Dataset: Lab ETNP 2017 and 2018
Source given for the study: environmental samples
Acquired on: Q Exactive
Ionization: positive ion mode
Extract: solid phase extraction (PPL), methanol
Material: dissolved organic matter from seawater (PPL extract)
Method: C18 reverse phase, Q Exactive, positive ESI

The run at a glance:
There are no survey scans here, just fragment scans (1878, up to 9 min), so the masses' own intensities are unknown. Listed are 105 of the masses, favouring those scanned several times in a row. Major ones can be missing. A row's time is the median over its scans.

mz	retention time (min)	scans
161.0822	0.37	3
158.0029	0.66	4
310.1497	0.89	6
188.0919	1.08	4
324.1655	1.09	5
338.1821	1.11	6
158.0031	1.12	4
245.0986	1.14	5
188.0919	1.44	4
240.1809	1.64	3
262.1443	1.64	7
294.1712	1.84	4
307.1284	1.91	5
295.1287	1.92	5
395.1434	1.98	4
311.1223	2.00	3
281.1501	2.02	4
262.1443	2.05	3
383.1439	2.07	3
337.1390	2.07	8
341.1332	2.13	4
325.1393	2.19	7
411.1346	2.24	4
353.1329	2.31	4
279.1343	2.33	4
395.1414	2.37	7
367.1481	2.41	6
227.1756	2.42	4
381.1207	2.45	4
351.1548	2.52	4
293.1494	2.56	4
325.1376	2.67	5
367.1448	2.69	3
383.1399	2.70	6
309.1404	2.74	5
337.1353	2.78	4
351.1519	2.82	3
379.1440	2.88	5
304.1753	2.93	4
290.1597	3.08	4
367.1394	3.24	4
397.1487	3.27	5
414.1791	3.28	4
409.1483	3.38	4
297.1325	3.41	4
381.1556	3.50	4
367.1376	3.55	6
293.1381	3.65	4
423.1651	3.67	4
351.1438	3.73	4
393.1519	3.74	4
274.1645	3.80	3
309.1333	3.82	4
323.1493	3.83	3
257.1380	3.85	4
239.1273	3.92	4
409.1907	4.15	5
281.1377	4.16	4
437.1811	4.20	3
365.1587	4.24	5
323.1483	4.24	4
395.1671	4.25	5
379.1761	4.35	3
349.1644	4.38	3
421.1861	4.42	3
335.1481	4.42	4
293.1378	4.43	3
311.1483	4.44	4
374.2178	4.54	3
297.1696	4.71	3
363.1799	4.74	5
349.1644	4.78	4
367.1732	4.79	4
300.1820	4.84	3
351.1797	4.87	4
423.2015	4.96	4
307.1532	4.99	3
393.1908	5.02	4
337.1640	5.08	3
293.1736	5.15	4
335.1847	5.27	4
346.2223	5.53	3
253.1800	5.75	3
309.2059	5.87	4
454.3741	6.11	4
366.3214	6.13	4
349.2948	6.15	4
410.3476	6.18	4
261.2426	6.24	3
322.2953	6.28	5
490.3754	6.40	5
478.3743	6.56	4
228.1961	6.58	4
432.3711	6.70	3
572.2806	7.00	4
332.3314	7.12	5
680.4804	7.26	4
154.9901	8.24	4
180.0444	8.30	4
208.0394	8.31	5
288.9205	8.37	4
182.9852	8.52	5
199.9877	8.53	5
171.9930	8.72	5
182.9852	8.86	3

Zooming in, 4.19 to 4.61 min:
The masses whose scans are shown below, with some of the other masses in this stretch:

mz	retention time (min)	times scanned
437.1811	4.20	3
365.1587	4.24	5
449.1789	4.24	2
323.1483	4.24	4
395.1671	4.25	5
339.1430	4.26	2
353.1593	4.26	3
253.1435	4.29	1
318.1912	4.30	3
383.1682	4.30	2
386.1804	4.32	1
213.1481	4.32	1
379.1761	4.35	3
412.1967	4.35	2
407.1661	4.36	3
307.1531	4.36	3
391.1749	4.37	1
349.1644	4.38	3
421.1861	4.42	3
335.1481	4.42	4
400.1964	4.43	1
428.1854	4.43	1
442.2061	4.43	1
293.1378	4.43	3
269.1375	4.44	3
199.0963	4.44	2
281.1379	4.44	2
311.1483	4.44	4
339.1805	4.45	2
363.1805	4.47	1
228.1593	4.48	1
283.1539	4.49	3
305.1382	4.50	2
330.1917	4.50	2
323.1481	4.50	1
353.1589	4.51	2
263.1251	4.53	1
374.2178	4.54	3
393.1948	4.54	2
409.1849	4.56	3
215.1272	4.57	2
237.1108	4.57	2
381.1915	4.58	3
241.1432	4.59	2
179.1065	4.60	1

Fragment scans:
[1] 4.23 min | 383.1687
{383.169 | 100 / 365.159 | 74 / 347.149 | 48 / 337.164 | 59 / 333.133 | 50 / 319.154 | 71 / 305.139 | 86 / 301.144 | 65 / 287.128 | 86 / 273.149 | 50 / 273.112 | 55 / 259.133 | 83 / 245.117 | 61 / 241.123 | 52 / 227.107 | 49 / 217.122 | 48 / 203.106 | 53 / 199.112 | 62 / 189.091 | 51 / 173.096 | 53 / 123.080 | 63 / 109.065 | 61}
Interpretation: C19H27O8+; most likely C19H26O8 as [M+H]+. No structure assigned.
Peak assignments: 109.065: C7H9O+; 173.096: C12H13O+; 189.091: C12H13O2+; 199.112: C14H15O+; 203.106: C13H15O2+; 217.122: C14H17O2+; 241.123: C16H17O2+; 245.117: C15H17O3+; 259.133: C16H19O3+; 273.112: C16H17O4+; 273.149: C17H21O3+; 287.128: C17H19O4+; 301.144: C18H21O4+; 305.139: C17H21O5+ (loss of C2H6O3); 319.154: C18H23O5+ (loss of CH2O2 + H2O); 333.133: C18H21O6+; 337.164: C18H25O6+ (loss of CH2O2); 347.149: C19H23O6+ (loss of 2 H2O); 365.159: C19H25O7+ (loss of H2O); 383.169: precursor

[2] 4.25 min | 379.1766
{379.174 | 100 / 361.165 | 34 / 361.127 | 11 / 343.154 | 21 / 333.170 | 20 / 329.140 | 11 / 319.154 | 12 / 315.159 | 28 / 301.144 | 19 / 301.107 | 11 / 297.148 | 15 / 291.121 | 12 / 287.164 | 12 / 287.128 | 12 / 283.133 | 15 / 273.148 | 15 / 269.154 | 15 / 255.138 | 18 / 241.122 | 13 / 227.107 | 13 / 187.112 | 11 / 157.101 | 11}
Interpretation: C20H27O7+; most likely C20H26O7 as [M+H]+. No structure assigned.
Peak assignments: 157.101: C12H13+; 187.112: C13H15O+; 227.107: C15H15O2+; 241.122: C16H17O2+; 255.138: C17H19O2+; 269.154: C18H21O2+; 273.148: C17H21O3+; 283.133: C18H19O3+; 287.128: C17H19O4+ (loss of C3H8O3); 287.164: C18H23O3+ (loss of C2H4O4); 291.121: C16H19O5+ (loss of C4H8O2); 297.148: C19H21O3+; 301.107: C17H17O5+; 301.144: C18H21O4+ (loss of C2H6O3); 315.159: C19H23O4+ (loss of CH2O2 + H2O); 319.154: C18H23O5+ (loss of C2H4O2); 329.140: C19H21O5+; 333.170: C19H25O5+ (loss of CH2O2); 343.154: C20H23O5+ (loss of 2 H2O); 361.165: C20H25O6+ (loss of H2O); 379.174: precursor

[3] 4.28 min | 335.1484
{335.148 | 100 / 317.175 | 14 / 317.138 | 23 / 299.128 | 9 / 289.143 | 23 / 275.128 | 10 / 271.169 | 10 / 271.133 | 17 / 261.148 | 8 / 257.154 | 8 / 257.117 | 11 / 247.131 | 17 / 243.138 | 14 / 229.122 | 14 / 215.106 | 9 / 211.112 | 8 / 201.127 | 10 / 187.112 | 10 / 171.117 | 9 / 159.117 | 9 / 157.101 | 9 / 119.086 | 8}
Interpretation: The ion is C18H23O6+.
Peak assignments: 119.086: C9H11+; 157.101: C12H13+; 159.117: C12H15+; 171.117: C13H15+; 187.112: C13H15O+; 201.127: C14H17O+; 211.112: C15H15O+; 215.106: C14H15O2+; 229.122: C15H17O2+; 243.138: C16H19O2+ (loss of C2H4O4); 257.117: C16H17O3+ (loss of C2H6O3); 257.154: C17H21O2+ (loss of CH2O4); 261.148: C16H21O3+ (loss of C2H2O3); 271.133: C17H19O3+ (loss of CH2O2 + H2O); 275.128: C16H19O4+ (loss of C2H4O2); 289.143: C17H21O4+ (loss of CH2O2); 299.128: C18H19O4+ (loss of 2 H2O); 317.138: C18H21O5+ (loss of H2O); 335.148: precursor

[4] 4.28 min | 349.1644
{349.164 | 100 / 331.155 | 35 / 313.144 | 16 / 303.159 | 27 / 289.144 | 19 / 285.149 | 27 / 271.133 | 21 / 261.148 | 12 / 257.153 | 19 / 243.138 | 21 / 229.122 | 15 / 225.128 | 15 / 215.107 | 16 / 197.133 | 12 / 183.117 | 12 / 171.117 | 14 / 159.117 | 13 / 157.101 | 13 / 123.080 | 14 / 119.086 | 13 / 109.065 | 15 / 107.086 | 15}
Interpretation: The ion is C19H25O6+.
Peak assignments: 107.086: C8H11+; 109.065: C7H9O+; 119.086: C9H11+; 157.101: C12H13+; 159.117: C12H15+; 171.117: C13H15+; 183.117: C14H15+; 197.133: C15H17+; 215.107: C14H15O2+; 225.128: C16H17O+; 229.122: C15H17O2+; 243.138: C16H19O2+; 257.153: C17H21O2+ (loss of C2H4O4); 261.148: C16H21O3+ (loss of C3H4O3); 271.133: C17H19O3+ (loss of C2H6O3); 285.149: C18H21O3+ (loss of CH2O2 + H2O); 289.144: C17H21O4+ (loss of C2H4O2); 303.159: C18H23O4+ (loss of CH2O2); 313.144: C19H21O4+ (loss of 2 H2O); 331.155: C19H23O5+ (loss of H2O); 349.164: precursor

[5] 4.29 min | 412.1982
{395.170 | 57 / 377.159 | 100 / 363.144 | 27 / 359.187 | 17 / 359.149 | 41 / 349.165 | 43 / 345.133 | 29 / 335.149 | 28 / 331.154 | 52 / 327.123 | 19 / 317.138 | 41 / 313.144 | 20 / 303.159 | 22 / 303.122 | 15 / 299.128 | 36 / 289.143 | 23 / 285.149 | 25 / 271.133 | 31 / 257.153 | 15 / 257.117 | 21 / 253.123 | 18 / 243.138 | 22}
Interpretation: C20H30NO8+; most likely C20H26O8 as [M+NH4]+. No structure assigned.
Peak assignments: 243.138: C16H19O2+; 253.123: C17H17O2+; 257.153: C17H21O2+; 271.133: C17H19O3+; 285.149: C18H21O3+; 289.143: C17H21O4+; 299.128: C18H19O4+; 303.122: C17H19O5+; 303.159: C18H23O4+; 313.144: C19H21O4+; 317.138: C18H21O5+; 327.123: C19H19O5+; 331.154: C19H23O5+; 335.149: C18H23O6+ (loss of C2H7NO2); 345.133: C19H21O6+; 349.165: C19H25O6+ (loss of CH5NO2); 359.149: C20H23O6+ (loss of 2 H2O + NH3); 363.144: C19H23O7+; 377.159: C20H25O7+ (loss of H2O + NH3); 395.170: C20H27O8+ (loss of NH3)

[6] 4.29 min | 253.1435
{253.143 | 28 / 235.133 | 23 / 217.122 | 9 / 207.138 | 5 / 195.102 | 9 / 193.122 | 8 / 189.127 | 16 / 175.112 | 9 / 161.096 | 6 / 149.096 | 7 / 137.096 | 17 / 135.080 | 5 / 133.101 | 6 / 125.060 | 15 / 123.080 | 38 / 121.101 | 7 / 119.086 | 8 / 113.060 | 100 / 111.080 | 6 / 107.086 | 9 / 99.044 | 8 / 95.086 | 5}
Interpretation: The ion is C14H21O4+.
Peak assignments: 95.086: C7H11+; 99.044: C5H7O2+; 107.086: C8H11+; 111.080: C7H11O+; 113.060: C6H9O2+; 119.086: C9H11+; 125.060: C7H9O2+; 133.101: C10H13+; 135.080: C9H11O+; 137.096: C9H13O+; 149.096: C10H13O+; 161.096: C11H13O+ (loss of C3H8O3); 175.112: C12H15O+ (loss of C2H6O3); 189.127: C13H17O+ (loss of CH2O2 + H2O); 193.122: C12H17O2+ (loss of C2H4O2); 195.102: C11H15O3+ (loss of C3H6O); 207.138: C13H19O2+ (loss of CH2O2); 217.122: C14H17O2+ (loss of 2 H2O); 235.133: C14H19O3+ (loss of H2O); 253.143: precursor

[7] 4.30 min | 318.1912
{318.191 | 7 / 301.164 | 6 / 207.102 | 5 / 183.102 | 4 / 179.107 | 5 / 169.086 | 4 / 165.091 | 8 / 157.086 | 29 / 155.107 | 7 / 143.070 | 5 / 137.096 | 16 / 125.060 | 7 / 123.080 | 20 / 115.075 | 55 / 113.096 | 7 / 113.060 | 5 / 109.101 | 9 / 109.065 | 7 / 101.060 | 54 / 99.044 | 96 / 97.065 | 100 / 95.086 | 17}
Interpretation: The ion is C15H28NO6+.
Peak assignments: 95.086: C7H11+; 97.065: C6H9O+; 99.044: C5H7O2+; 101.060: C5H9O2+; 109.065: C7H9O+; 109.101: C8H13+; 113.060: C6H9O2+; 113.096: C7H13O+; 115.075: C6H11O2+; 125.060: C7H9O2+; 137.096: C9H13O+; 143.070: C7H11O3+; 155.107: C9H15O2+; 157.086: C8H13O3+; 165.091: C10H13O2+; 169.086: C9H13O3+; 183.102: C10H15O3+; 207.102: C12H15O3+; 301.164: C15H25O6+ (loss of NH3); 318.191: precursor

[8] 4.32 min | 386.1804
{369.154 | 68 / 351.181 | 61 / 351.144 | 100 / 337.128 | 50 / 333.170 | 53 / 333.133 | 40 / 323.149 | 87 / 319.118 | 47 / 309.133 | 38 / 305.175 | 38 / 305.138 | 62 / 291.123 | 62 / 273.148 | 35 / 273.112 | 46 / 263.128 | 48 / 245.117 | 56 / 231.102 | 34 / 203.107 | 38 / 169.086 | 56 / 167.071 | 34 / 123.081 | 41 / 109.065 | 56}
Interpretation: C18H28NO8+; most likely C18H24O8 as [M+NH4]+. No structure assigned.
Peak assignments: 109.065: C7H9O+; 167.071: C9H11O3+; 169.086: C9H13O3+; 203.107: C13H15O2+; 245.117: C15H17O3+; 263.128: C15H19O4+; 273.112: C16H17O4+; 273.148: C17H21O3+; 291.123: C16H19O5+; 305.138: C17H21O5+; 309.133: C16H21O6+ (loss of C2H7NO2); 319.118: C17H19O6+; 323.149: C17H23O6+ (loss of CH5NO2); 333.133: C18H21O6+ (loss of 2 H2O + NH3); 337.128: C17H21O7+; 351.144: C18H23O7+ (loss of H2O + NH3); 369.154: C18H25O8+ (loss of NH3)

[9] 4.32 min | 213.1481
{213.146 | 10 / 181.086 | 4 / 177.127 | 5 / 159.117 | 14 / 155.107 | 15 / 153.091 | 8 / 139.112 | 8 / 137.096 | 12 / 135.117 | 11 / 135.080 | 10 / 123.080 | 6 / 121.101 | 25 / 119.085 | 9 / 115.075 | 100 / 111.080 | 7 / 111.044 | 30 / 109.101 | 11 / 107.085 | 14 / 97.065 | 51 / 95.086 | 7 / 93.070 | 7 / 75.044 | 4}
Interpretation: C12H21O3+; most likely C12H20O3 as [M+H]+. No structure assigned.
Peak assignments: 75.044: C3H7O2+; 93.070: C7H9+; 95.086: C7H11+; 97.065: C6H9O+; 107.085: C8H11+; 109.101: C8H13+; 111.044: C6H7O2+; 111.080: C7H11O+; 115.075: C6H11O2+ (loss of C6H10O); 119.085: C9H11+; 135.080: C9H11O+; 135.117: C10H15+ (loss of C2H6O3); 137.096: C9H13O+ (loss of C3H8O2); 139.112: C9H15O+ (loss of C3H6O2); 153.091: C9H13O2+ (loss of C3H8O); 155.107: C9H15O2+ (loss of C3H6O); 159.117: C12H15+ (loss of 3 H2O); 177.127: C12H17O+ (loss of 2 H2O)

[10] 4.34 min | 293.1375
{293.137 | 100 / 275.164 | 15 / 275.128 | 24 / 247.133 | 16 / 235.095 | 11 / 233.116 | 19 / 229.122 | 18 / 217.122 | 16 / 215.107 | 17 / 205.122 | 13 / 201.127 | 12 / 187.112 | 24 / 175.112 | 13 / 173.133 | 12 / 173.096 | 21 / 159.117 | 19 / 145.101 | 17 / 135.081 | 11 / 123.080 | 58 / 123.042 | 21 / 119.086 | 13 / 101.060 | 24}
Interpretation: The ion is C16H21O5+. May be an in-source fragment.
Peak assignments: 101.060: C5H9O2+; 119.086: C9H11+; 135.081: C9H11O+; 145.101: C11H13+; 159.117: C12H15+; 173.096: C12H13O+; 173.133: C13H17+; 175.112: C12H15O+; 187.112: C13H15O+; 201.127: C14H17O+ (loss of C2H4O4); 205.122: C13H17O2+ (loss of C3H4O3); 215.107: C14H15O2+ (loss of C2H6O3); 217.122: C14H17O2+ (loss of C2H4O3); 229.122: C15H17O2+ (loss of CH2O2 + H2O); 247.133: C15H19O3+ (loss of CH2O2); 275.128: C16H19O4+ (loss of H2O); 293.137: precursor

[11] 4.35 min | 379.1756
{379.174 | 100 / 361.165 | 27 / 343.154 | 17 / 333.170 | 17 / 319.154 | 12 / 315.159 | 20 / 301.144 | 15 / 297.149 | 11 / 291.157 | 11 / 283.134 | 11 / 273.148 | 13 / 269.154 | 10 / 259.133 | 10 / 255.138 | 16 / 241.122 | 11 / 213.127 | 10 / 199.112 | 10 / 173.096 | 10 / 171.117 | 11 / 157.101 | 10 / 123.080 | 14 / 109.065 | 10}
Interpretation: C20H27O7+; most likely C20H26O7 as [M+H]+. No structure assigned.
Peak assignments: 109.065: C7H9O+; 157.101: C12H13+; 171.117: C13H15+; 173.096: C12H13O+; 199.112: C14H15O+; 213.127: C15H17O+; 241.122: C16H17O2+; 255.138: C17H19O2+; 259.133: C16H19O3+; 269.154: C18H21O2+; 273.148: C17H21O3+; 283.134: C18H19O3+; 297.149: C19H21O3+; 301.144: C18H21O4+ (loss of C2H6O3); 315.159: C19H23O4+ (loss of CH2O2 + H2O); 319.154: C18H23O5+ (loss of C2H4O2); 333.170: C19H25O5+ (loss of CH2O2); 343.154: C20H23O5+ (loss of 2 H2O); 361.165: C20H25O6+ (loss of H2O); 379.174: precursor

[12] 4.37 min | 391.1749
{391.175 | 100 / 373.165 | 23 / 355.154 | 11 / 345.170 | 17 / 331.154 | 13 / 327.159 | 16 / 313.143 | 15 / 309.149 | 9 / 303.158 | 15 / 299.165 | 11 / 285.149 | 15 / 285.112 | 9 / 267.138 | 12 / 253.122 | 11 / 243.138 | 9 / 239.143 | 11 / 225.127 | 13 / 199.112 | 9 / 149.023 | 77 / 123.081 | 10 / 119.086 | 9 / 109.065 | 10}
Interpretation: The ion is C21H27O7+.
Peak assignments: 109.065: C7H9O+; 119.086: C9H11+; 149.023: C8H5O3+; 199.112: C14H15O+; 225.127: C16H17O+; 239.143: C17H19O+; 243.138: C16H19O2+; 253.122: C17H17O2+; 267.138: C18H19O2+; 285.112: C17H17O4+; 285.149: C18H21O3+; 299.165: C19H23O3+ (loss of C2H4O4); 309.149: C20H21O3+; 313.143: C19H21O4+ (loss of C2H6O3); 327.159: C20H23O4+ (loss of CH2O2 + H2O); 331.154: C19H23O5+ (loss of C2H4O2); 345.170: C20H25O5+ (loss of CH2O2); 355.154: C21H23O5+ (loss of 2 H2O); 373.165: C21H25O6+ (loss of H2O); 391.175: precursor

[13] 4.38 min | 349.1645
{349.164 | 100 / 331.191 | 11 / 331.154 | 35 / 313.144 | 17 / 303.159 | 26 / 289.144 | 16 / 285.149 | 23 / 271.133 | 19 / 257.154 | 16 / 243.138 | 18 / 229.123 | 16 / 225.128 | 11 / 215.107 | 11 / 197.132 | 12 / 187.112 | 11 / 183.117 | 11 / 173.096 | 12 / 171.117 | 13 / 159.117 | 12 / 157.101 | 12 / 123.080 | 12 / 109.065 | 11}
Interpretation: The ion is C19H25O6+.
Peak assignments: 109.065: C7H9O+; 157.101: C12H13+; 159.117: C12H15+; 171.117: C13H15+; 173.096: C12H13O+; 183.117: C14H15+; 187.112: C13H15O+; 197.132: C15H17+; 215.107: C14H15O2+; 225.128: C16H17O+; 229.123: C15H17O2+; 243.138: C16H19O2+; 257.154: C17H21O2+ (loss of C2H4O4); 271.133: C17H19O3+ (loss of C2H6O3); 285.149: C18H21O3+ (loss of CH2O2 + H2O); 289.144: C17H21O4+ (loss of C2H4O2); 303.159: C18H23O4+ (loss of CH2O2); 313.144: C19H21O4+ (loss of 2 H2O); 331.154: C19H23O5+ (loss of H2O); 349.164: precursor

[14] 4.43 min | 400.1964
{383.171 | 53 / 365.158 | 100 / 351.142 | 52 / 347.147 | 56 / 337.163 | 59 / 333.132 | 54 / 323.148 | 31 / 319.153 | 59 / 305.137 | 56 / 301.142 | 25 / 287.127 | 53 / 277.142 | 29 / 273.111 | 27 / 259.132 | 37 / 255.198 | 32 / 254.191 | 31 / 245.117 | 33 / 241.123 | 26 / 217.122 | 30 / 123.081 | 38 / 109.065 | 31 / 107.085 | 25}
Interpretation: The ion is C19H30NO8+.
Peak assignments: 107.085: C8H11+; 109.065: C7H9O+; 217.122: C14H17O2+; 241.123: C16H17O2+; 254.191: C18H24N+; 259.132: C16H19O3+; 277.142: C16H21O4+; 287.127: C17H19O4+; 319.153: C18H23O5+; 323.148: C17H23O6+ (loss of C2H7NO2); 383.171: C19H27O8+ (loss of NH3)

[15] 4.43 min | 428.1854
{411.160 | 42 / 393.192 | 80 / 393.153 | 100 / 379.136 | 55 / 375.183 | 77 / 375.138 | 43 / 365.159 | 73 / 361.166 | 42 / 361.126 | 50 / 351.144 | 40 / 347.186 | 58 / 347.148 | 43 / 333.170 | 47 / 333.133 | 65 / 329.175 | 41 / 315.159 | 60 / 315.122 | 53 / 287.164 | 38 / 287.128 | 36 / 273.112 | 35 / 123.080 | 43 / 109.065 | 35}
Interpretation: Reads as metal adduct ion.

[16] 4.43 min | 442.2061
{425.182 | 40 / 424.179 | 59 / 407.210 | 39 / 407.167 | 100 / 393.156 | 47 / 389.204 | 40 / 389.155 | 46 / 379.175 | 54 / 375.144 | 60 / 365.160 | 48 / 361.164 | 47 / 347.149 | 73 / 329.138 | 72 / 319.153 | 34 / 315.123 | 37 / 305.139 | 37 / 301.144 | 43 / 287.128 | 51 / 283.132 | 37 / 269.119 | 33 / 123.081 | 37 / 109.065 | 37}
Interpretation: The ion is C21H32NO9+.
Peak assignments: 109.065: C7H9O+; 283.132: C18H19O3+; 301.144: C18H21O4+; 305.139: C17H21O5+; 315.123: C18H19O5+; 319.153: C18H23O5+; 329.138: C19H21O5+; 347.149: C19H23O6+; 361.164: C20H25O6+; 365.160: C19H25O7+ (loss of C2H7NO2); 375.144: C20H23O7+; 379.175: C20H27O7+ (loss of CH5NO2); 389.204: C18H31NO8+•; 393.156: C20H25O8+; 425.182: C21H29O9+ (loss of NH3)

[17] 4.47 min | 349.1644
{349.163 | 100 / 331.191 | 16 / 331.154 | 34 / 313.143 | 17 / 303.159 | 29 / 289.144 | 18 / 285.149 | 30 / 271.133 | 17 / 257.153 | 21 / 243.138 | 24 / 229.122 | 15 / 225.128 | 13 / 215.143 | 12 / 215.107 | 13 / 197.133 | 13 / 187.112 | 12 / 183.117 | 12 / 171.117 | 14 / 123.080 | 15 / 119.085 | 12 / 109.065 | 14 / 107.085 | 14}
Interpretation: The ion is C19H25O6+.
Peak assignments: 107.085: C8H11+; 109.065: C7H9O+; 119.085: C9H11+; 171.117: C13H15+; 183.117: C14H15+; 187.112: C13H15O+; 197.133: C15H17+; 215.107: C14H15O2+; 215.143: C15H19O+; 225.128: C16H17O+; 229.122: C15H17O2+; 243.138: C16H19O2+; 257.153: C17H21O2+ (loss of C2H4O4); 271.133: C17H19O3+ (loss of C2H6O3); 285.149: C18H21O3+ (loss of CH2O2 + H2O); 289.144: C17H21O4+ (loss of C2H4O2); 303.159: C18H23O4+ (loss of CH2O2); 313.143: C19H21O4+ (loss of 2 H2O); 331.154: C19H23O5+ (loss of H2O); 349.163: precursor

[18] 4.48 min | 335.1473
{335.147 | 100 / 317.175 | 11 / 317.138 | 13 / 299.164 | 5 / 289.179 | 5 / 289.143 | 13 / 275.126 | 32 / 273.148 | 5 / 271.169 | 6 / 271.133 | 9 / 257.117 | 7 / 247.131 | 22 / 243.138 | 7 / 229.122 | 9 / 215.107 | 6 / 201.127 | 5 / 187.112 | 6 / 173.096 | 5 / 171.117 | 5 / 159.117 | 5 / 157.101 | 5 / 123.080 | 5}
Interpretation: C16H24NaO6+; most likely C16H24O6 as [M+Na]+. No structure assigned. This ion alone may not settle the call.
Peak assignments: 157.101: C12H13+; 159.117: C12H15+; 171.117: C13H15+; 173.096: C12H13O+; 187.112: C13H15O+; 201.127: C14H17O+; 215.107: C14H15O2+; 229.122: C15H17O2+; 243.138: C16H19O2+; 247.131: C13H20NaO3+ (loss of C3H4O3); 257.117: C16H17O3+; 275.126: C14H20NaO4+ (loss of C2H4O2); 335.147: precursor

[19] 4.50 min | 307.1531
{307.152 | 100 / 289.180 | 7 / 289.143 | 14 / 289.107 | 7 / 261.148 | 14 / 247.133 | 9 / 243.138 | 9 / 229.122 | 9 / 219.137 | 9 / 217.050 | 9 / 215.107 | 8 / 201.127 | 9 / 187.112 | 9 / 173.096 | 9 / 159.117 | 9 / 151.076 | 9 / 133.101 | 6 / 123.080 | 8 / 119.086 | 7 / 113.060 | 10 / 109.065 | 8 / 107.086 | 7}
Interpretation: The ion is C17H23O5+.
Peak assignments: 107.086: C8H11+; 109.065: C7H9O+; 113.060: C6H9O2+; 119.086: C9H11+; 133.101: C10H13+; 151.076: C9H11O2+; 159.117: C12H15+; 173.096: C12H13O+; 187.112: C13H15O+; 201.127: C14H17O+; 215.107: C14H15O2+ (loss of C3H8O3); 229.122: C15H17O2+ (loss of C2H6O3); 243.138: C16H19O2+ (loss of CH2O2 + H2O); 247.133: C15H19O3+ (loss of C2H4O2); 261.148: C16H21O3+ (loss of CH2O2); 289.143: C17H21O4+ (loss of H2O); 307.152: precursor
Candidates for C17H22O5 [M+H]+, with the chance of each: Tenulin, CC1CC2OC(=O)C3(C)C2C(OC3(C)O)C2(C)C(=O)C=CC12, p=0.12; something else, p=0.88

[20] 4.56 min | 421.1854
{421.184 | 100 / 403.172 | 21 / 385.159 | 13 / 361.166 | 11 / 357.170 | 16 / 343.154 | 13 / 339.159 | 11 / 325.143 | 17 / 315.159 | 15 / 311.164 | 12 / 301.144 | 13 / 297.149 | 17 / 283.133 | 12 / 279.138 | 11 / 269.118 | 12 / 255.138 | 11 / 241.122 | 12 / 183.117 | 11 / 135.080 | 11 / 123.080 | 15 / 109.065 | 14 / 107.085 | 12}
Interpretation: C22H29O8+; most likely C22H28O8 as [M+H]+. No structure assigned.
Peak assignments: 107.085: C8H11+; 109.065: C7H9O+; 135.080: C9H11O+; 183.117: C14H15+; 241.122: C16H17O2+; 255.138: C17H19O2+; 269.118: C17H17O3+; 279.138: C19H19O2+; 283.133: C18H19O3+; 297.149: C19H21O3+; 301.144: C18H21O4+; 311.164: C20H23O3+; 315.159: C19H23O4+; 325.143: C20H21O4+; 339.159: C21H23O4+; 343.154: C20H23O5+ (loss of C2H6O3); 357.170: C21H25O5+ (loss of CH2O2 + H2O); 361.166: C20H25O6+ (loss of C2H4O2); 421.184: precursor

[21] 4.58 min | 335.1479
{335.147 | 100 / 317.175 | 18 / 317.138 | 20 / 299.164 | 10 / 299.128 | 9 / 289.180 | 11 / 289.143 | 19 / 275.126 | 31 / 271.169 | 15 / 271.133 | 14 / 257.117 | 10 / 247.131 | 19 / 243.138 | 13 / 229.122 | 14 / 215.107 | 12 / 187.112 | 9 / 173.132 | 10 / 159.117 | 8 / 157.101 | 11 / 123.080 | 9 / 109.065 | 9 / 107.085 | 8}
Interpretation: Losses from the precursor: H2O to 317.138, CH2O2 to 289.143, C2H4O2 to 275.126, CH2O2 + H2O to 271.133. Fragments with one fitting formula: 173.132 C13H17+, 159.117 C12H15+, 157.101 C12H13+, 109.065 C7H9O+, 107.085 C8H11+. Formula candidates: C13H24ClN4O4+ 0.08.

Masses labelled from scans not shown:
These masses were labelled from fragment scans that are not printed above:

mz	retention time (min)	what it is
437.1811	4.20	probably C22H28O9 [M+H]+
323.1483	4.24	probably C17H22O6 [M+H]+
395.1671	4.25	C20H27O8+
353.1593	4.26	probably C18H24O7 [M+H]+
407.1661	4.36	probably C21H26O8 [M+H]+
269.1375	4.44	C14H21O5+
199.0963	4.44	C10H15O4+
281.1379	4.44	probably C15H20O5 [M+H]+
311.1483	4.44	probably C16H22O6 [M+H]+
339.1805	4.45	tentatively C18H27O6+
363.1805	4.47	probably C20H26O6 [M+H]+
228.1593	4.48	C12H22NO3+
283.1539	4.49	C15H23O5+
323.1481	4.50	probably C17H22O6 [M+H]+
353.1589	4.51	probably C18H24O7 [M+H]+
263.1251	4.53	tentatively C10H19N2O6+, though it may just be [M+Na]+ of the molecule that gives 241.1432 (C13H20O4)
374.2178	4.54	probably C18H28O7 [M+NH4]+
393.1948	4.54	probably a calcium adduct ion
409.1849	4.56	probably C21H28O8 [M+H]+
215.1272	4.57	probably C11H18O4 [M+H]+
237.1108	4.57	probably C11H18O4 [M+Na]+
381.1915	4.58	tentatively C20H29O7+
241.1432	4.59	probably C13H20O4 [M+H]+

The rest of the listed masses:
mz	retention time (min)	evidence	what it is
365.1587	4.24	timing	probably [M+H-H2O]+ of the molecule that gives 383.1682 (C19H26O8)
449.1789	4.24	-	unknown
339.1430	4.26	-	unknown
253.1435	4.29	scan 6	C14H21O4+
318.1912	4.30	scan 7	C15H28NO6+
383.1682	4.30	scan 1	probably C19H26O8 [M+H]+
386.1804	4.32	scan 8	probably C18H24O8 [M+NH4]+
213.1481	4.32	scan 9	probably C12H20O3 [M+H]+
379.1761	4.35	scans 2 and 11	probably C20H26O7 [M+H]+
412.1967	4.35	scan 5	probably C20H26O8 [M+NH4]+
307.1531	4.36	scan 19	C17H23O5+
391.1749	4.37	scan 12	C21H27O7+
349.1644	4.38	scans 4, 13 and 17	C19H25O6+
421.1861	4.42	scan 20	probably C22H28O8 [M+H]+
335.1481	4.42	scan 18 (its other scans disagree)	probably C16H24O6 [M+Na]+
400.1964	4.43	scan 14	C19H30NO8+
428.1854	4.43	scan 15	probably a metal adduct ion
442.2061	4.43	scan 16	C21H32NO9+
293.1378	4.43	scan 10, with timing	probably [M+H-H2O]+ of the molecule that gives 311.1483 (C16H22O6)
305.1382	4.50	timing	probably [M+H-H2O]+ of the molecule that gives 323.1481 (C17H22O6)
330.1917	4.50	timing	probably [M+NH4]+ of the molecule that gives 335.1481 (C16H24O6)
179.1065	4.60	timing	probably [M+H-2H2O]+ of the molecule that gives 215.1272 (C11H18O4)

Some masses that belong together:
- At 4.30 min, 2 masses probably come from one molecule, C19H26O8: 383.1682 [M+H]+ and 365.1587 [M+H-H2O]+.
- At 4.42 min, 2 masses probably come from one molecule, C16H24O6: 335.1481 [M+Na]+ and 330.1917 [M+NH4]+.
- At 4.44 min, 2 masses probably come from one molecule, C16H22O6: 311.1483 [M+H]+ and 293.1378 [M+H-H2O]+.
- At 4.50 min, 2 masses probably come from one molecule, C17H22O6: 323.1481 [M+H]+ and 305.1382 [M+H-H2O]+.
- At 4.57 min, 2 masses probably come from one molecule, C11H18O4: 215.1272 [M+H]+ and 179.1065 [M+H-2H2O]+.